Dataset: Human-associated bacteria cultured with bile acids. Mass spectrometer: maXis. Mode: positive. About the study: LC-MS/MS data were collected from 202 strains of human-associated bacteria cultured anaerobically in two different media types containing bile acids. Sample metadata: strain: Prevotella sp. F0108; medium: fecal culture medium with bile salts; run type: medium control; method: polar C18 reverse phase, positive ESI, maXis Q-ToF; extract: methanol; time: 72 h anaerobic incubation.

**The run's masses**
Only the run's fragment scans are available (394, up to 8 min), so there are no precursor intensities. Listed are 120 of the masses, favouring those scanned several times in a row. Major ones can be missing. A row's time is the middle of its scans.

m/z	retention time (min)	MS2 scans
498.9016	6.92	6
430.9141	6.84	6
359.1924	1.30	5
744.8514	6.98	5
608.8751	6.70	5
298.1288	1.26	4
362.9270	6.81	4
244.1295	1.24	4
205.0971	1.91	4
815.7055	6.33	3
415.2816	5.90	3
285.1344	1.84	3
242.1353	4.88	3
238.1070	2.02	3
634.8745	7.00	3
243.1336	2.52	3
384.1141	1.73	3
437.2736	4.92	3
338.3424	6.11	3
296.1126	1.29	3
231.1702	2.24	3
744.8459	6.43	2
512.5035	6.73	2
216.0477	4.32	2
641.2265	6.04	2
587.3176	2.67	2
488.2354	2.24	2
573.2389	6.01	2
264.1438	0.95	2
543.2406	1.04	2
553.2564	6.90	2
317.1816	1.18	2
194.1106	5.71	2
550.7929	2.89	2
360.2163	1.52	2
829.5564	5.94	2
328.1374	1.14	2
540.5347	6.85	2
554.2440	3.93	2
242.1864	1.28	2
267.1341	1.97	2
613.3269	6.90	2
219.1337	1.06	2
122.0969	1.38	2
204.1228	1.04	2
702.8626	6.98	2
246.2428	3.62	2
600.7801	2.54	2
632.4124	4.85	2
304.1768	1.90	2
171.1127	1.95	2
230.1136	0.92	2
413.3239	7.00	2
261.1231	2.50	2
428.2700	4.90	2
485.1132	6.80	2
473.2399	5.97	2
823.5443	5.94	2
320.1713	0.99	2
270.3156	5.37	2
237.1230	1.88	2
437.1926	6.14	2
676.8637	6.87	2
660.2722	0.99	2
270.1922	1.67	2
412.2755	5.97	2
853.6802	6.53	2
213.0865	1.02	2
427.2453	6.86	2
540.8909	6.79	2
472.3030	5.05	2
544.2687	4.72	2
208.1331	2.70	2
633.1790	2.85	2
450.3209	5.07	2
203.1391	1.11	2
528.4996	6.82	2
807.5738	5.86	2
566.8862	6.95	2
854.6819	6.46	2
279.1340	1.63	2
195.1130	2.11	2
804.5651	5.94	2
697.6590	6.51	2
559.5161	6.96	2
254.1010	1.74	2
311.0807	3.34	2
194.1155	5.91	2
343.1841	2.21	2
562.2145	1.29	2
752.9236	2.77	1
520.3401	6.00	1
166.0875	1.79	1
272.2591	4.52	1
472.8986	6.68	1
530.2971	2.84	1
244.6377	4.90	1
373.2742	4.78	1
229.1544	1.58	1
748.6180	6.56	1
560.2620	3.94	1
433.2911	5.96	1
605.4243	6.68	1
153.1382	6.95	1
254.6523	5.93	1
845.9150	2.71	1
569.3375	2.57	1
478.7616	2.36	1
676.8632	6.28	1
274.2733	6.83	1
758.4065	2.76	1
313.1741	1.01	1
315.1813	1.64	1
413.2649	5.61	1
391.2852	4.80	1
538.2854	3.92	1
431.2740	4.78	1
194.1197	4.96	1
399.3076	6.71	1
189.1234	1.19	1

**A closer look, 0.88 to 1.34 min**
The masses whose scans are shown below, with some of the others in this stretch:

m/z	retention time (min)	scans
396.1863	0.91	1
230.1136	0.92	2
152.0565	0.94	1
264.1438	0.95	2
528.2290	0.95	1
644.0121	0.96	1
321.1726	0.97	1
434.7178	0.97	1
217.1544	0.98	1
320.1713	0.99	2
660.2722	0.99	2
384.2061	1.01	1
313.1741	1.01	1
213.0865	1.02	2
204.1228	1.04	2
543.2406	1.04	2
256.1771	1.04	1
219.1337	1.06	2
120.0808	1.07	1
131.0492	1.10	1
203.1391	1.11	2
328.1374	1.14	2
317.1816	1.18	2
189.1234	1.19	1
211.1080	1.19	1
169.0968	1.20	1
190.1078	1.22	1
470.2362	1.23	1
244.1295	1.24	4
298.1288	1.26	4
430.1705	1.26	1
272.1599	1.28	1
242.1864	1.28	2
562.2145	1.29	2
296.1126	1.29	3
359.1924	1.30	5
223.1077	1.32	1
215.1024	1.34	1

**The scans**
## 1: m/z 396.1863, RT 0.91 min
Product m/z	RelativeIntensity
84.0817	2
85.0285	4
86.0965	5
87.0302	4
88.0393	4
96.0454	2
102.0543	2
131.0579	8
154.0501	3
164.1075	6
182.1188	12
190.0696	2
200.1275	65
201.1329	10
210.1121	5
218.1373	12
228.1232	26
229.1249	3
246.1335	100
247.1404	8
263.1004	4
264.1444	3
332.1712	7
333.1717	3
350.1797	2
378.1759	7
Ion C16H30NO10+, likely [M+H]+ of C16H29NO10; structure open. (p = 0.80)

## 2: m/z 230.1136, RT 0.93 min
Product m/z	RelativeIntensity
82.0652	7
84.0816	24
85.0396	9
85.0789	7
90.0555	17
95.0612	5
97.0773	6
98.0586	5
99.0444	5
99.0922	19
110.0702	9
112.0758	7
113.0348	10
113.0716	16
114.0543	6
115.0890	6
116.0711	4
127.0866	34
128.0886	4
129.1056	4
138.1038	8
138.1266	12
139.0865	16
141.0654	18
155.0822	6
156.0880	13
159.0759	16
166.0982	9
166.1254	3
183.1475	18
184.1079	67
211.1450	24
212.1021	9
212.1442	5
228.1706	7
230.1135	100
Assigned ions: 184.1079 C8H14N3O2+, 127.0866 C6H11N2O+, 99.0922 C5H11N2+, 84.0816 C5H10N+. Ion C9H16N3O4+, likely [M+H]+ of C9H15N3O4; structure open. (p = 0.76).
Candidates for C9H15N3O4 [M+H]+, with the chance of each: C=C(NC(=O)C(C)N)C(=O)NC(C)C(=O)O (in silico): 0.10; none of these: 0.90

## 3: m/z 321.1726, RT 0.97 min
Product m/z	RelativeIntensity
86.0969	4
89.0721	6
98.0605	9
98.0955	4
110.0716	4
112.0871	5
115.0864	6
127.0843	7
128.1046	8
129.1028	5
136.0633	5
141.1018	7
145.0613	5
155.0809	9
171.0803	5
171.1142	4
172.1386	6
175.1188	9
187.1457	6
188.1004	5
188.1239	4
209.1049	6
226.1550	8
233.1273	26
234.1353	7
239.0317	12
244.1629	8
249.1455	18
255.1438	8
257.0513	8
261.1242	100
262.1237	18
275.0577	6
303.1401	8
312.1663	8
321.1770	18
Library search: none. Formula: undetermined. By mass alone: 129.1028 C6H13N2O+, 115.0864 C5H11N2O+, 98.0605 C5H8NO+.

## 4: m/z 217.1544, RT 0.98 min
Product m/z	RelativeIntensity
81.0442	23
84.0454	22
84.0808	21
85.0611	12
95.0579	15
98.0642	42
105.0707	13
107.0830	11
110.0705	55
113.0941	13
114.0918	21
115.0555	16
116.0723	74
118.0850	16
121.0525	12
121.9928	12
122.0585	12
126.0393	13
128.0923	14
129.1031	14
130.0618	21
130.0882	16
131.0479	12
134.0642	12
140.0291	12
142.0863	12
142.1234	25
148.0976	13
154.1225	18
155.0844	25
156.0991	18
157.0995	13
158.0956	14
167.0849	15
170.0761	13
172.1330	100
Ion formula probably C10H21N2O3+. Much of the strong signal is not assigned to this ion.

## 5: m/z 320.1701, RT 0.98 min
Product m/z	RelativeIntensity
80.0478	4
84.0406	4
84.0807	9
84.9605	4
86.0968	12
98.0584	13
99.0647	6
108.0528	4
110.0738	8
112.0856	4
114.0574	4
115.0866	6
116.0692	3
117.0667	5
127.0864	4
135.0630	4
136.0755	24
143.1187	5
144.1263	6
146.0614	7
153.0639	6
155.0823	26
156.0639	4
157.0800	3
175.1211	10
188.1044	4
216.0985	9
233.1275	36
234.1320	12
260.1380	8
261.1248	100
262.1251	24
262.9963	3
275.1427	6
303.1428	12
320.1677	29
[M+H]+ of C15H21N5O3; a weak lead is N=C(N)NCCCC1NC(=O)C(Cc2ccc(O)cc2)NC1=O or something close to it. (p = 0.63)

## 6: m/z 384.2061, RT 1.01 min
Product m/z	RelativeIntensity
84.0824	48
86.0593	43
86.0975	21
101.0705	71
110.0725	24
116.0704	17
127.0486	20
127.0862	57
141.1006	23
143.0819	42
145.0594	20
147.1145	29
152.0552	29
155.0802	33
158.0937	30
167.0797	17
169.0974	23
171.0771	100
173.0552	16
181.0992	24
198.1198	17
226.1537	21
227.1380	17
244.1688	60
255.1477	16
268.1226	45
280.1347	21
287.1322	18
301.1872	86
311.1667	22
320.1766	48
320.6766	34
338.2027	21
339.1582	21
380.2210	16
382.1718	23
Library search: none. Formula: undetermined. By mass alone: 173.0552 C6H9N2O4+, 116.0704 C5H10NO2+, 101.0705 C4H9N2O+, 86.0593 C4H8NO+.

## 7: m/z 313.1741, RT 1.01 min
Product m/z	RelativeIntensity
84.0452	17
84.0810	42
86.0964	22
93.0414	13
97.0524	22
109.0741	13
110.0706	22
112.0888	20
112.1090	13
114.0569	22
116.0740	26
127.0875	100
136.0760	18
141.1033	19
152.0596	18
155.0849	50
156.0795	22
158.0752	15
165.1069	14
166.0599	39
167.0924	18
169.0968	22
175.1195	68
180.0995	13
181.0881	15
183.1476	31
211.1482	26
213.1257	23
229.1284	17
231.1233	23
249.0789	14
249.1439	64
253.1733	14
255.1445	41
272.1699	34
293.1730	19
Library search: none. Formula: undetermined. By mass alone: 155.0849 C12H11+, 127.0875 C6H11N2O+, 110.0706 C5H8N3+, 86.0964 C5H12N+, 84.0810 C5H10N+. Often a marker: 110.0706 (histidine immonium), 86.0964 (leucine or isoleucine immonium), 84.0810 (lysine or pipecolate immonium); isomers are possible.

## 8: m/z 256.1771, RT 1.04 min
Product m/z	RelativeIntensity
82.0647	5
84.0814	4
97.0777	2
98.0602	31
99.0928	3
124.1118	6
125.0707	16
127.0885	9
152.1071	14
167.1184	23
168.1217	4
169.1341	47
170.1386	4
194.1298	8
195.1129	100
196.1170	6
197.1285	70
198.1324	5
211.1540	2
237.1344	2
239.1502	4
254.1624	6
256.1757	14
Ion formula probably C11H22N5O2+. (p = 0.67).
Candidates for C11H21N5O2 [M+H]+, with the chance of each: CC(C)C1NC(=O)C(CCCNC(=N)N)NC1=O (in silico): 0.16; none of these: 0.84

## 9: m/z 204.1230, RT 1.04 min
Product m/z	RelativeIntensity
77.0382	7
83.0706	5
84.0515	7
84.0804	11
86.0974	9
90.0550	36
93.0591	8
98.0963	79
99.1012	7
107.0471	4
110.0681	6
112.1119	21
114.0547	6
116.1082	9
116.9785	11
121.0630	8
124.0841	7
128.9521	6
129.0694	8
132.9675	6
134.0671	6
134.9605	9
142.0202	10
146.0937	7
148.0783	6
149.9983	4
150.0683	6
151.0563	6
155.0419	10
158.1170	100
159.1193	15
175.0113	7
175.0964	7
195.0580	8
Composition C9H18NO4+; not identified further. A better scan would help confirm this. (p = 0.98)

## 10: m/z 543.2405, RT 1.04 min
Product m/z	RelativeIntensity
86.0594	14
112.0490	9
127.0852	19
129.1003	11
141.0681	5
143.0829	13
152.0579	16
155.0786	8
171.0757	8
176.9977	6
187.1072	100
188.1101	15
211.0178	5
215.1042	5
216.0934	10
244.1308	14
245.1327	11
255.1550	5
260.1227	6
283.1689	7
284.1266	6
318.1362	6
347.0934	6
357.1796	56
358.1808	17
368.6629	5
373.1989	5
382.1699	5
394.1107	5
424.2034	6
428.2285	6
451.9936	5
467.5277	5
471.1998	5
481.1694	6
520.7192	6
Ion C22H35N6O10+, likely [M+H]+ of C22H34N6O10; structure open. A better scan would help confirm this. (p = 0.84)

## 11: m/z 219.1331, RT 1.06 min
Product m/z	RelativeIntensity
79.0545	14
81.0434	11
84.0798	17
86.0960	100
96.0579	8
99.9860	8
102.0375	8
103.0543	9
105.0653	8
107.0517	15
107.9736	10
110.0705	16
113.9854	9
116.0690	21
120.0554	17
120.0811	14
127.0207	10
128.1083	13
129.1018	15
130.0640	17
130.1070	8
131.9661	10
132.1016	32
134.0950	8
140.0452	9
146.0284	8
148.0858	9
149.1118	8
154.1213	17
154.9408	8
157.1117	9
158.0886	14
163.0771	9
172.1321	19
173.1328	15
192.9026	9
Composition C9H19N2O4+; not identified further. A better scan would help confirm this.

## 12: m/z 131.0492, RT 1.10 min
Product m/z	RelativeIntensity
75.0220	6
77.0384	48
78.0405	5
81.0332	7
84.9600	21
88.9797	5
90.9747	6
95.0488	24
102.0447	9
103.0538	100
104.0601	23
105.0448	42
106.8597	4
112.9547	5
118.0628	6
Composition C9H7O+; not identified further. A better scan would help confirm this. (p = 0.98)

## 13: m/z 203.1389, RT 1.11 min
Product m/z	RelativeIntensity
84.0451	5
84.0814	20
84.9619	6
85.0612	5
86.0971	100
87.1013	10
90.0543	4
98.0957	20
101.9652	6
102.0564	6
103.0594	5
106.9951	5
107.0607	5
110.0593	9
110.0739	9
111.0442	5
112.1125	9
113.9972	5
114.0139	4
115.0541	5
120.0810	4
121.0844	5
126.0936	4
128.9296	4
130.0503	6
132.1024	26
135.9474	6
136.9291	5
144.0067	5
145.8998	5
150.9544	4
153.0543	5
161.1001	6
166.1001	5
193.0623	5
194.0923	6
Ion C9H19N2O3+, likely [M+H]+ of C9H18N2O3; structure open. (p = 0.87).
Candidates for C9H18N2O3 [M+H]+, with the chance of each: Ala-Ile, CCC(C)C(NC(=O)C(C)N)C(=O)O: 0.14; Leu-ala, CC(C)CC(N)C(=O)NC(C)C(=O)O: 0.04; Ala-Leu, CC(C)CC(NC(=O)C(C)N)C(=O)O: 0.04; none of these: 0.78

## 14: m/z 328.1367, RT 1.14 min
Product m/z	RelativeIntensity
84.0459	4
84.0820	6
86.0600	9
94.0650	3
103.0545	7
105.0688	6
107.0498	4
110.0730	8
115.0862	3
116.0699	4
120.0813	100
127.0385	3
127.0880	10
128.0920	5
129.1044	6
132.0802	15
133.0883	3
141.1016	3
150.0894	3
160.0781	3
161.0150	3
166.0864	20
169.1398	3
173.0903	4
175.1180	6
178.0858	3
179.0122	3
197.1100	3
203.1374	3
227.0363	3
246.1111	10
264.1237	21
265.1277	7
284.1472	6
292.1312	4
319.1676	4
Ion formula probably C19H22NO2S+. (p = 0.53)

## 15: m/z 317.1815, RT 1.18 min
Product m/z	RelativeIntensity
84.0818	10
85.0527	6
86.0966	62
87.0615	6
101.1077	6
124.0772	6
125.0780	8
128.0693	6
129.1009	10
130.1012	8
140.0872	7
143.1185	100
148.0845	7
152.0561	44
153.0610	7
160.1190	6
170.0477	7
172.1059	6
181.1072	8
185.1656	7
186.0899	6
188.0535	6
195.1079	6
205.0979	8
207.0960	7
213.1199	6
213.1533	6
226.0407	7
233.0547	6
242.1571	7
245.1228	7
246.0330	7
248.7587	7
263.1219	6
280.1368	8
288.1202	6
Ion C13H25N4O5+, likely [M+H]+ of C13H24N4O5; structure open. A better scan would help confirm this. (p = 0.83).
Candidates for C13H24N4O5 [M+H]+, with the chance of each: Gly-Leu-Gln, CC(C)CC(NC(=O)CN)C(=O)NC(CCC(N)=O)C(=O)O: 0.14; Gly-Ile-Gln, CCC(C)C(NC(=O)CN)C(=O)NC(CCC(N)=O)C(=O)O: 0.10; none of these: 0.76

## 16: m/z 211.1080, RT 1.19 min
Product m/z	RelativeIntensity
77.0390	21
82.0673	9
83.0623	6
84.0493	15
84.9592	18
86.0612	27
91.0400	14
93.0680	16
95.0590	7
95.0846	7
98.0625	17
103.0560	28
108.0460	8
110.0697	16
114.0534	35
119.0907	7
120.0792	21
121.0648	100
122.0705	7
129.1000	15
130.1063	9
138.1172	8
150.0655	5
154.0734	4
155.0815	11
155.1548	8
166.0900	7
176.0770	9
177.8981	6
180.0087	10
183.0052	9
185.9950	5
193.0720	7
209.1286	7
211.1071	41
Ion C10H15N2O3+, likely [M+H]+ of C10H14N2O3; structure open.

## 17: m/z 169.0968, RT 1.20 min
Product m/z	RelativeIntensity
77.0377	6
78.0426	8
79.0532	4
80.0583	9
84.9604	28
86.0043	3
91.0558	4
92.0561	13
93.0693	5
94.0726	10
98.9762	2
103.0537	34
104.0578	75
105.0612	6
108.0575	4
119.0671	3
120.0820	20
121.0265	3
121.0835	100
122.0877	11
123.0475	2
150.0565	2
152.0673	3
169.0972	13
Ion formula probably C8H13N2O2+. Much of the strong signal is not assigned to this ion.

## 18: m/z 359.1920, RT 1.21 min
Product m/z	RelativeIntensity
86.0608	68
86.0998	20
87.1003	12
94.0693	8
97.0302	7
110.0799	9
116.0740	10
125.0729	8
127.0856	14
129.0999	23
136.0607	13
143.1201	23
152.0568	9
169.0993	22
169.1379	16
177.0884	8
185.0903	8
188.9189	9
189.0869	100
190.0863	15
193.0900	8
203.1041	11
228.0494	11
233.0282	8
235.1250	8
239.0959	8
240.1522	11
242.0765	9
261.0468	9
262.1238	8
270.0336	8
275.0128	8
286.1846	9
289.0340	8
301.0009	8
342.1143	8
Ion formula probably C15H27N4O6+. A better scan would help confirm this. (p = 0.78).
Candidates for C15H26N4O6 [M+H]+, with the chance of each: CCC(C)C(NC(=O)CNC(=O)CNC(=O)C(C)NC(C)=O)C(=O)O (in silico): 0.08; COC(=O)C(C)NC(=O)C(C)NC(=O)C(C)NC(=O)C(C)NC(C)=O: 0.03; none of these: 0.89

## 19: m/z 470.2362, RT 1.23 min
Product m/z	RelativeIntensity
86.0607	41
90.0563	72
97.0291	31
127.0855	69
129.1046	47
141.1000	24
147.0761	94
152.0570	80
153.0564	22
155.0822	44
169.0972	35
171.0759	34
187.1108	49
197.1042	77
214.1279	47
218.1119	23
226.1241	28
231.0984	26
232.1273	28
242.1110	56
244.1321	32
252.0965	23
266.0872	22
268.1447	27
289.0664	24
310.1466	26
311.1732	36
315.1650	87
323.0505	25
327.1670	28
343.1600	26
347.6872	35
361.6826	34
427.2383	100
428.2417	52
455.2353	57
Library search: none. Formula: undetermined. By mass alone: 171.0759 C7H11N2O3+, 147.0761 C5H11N2O3+, 97.0291 C5H5O2+, 86.0607 C4H8NO+.

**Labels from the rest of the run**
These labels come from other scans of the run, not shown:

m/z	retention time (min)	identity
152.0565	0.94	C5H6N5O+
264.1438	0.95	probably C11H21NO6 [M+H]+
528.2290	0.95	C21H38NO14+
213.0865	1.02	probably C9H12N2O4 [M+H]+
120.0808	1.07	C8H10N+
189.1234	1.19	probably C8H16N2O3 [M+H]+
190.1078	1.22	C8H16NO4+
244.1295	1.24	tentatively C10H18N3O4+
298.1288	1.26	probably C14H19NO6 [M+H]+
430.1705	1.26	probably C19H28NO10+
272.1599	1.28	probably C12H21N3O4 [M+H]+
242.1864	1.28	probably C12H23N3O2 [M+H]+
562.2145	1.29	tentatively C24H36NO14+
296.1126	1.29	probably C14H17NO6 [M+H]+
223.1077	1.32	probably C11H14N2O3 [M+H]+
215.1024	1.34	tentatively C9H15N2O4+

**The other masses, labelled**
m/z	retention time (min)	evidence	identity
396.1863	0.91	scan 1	probably C16H29NO10 [M+H]+
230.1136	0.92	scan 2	probably C9H15N3O4 [M+H]+
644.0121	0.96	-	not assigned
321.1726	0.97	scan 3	not assigned
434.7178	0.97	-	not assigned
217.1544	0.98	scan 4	tentatively C10H21N2O3+ (the spectrum may be mixed)
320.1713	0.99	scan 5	tentatively N=C(N)NCCCC1NC(=O)C(Cc2ccc(O)cc2)NC1=O or an isomer, C15H21N5O3 [M+H]+
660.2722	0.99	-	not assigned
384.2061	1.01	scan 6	not assigned
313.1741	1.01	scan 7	not assigned
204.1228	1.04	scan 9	probably C9H18NO4+
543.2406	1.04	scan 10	probably C22H34N6O10 [M+H]+
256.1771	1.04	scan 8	tentatively C11H22N5O2+
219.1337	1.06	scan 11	probably C9H19N2O4+
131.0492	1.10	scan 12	probably C9H7O+
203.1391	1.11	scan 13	probably C9H18N2O3 [M+H]+
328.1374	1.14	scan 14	tentatively C19H22NO2S+
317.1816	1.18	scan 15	probably C13H24N4O5 [M+H]+
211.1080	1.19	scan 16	probably C10H14N2O3 [M+H]+
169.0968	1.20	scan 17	tentatively C8H13N2O2+ (the spectrum may be mixed)
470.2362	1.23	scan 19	not assigned
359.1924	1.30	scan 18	tentatively C15H27N4O6+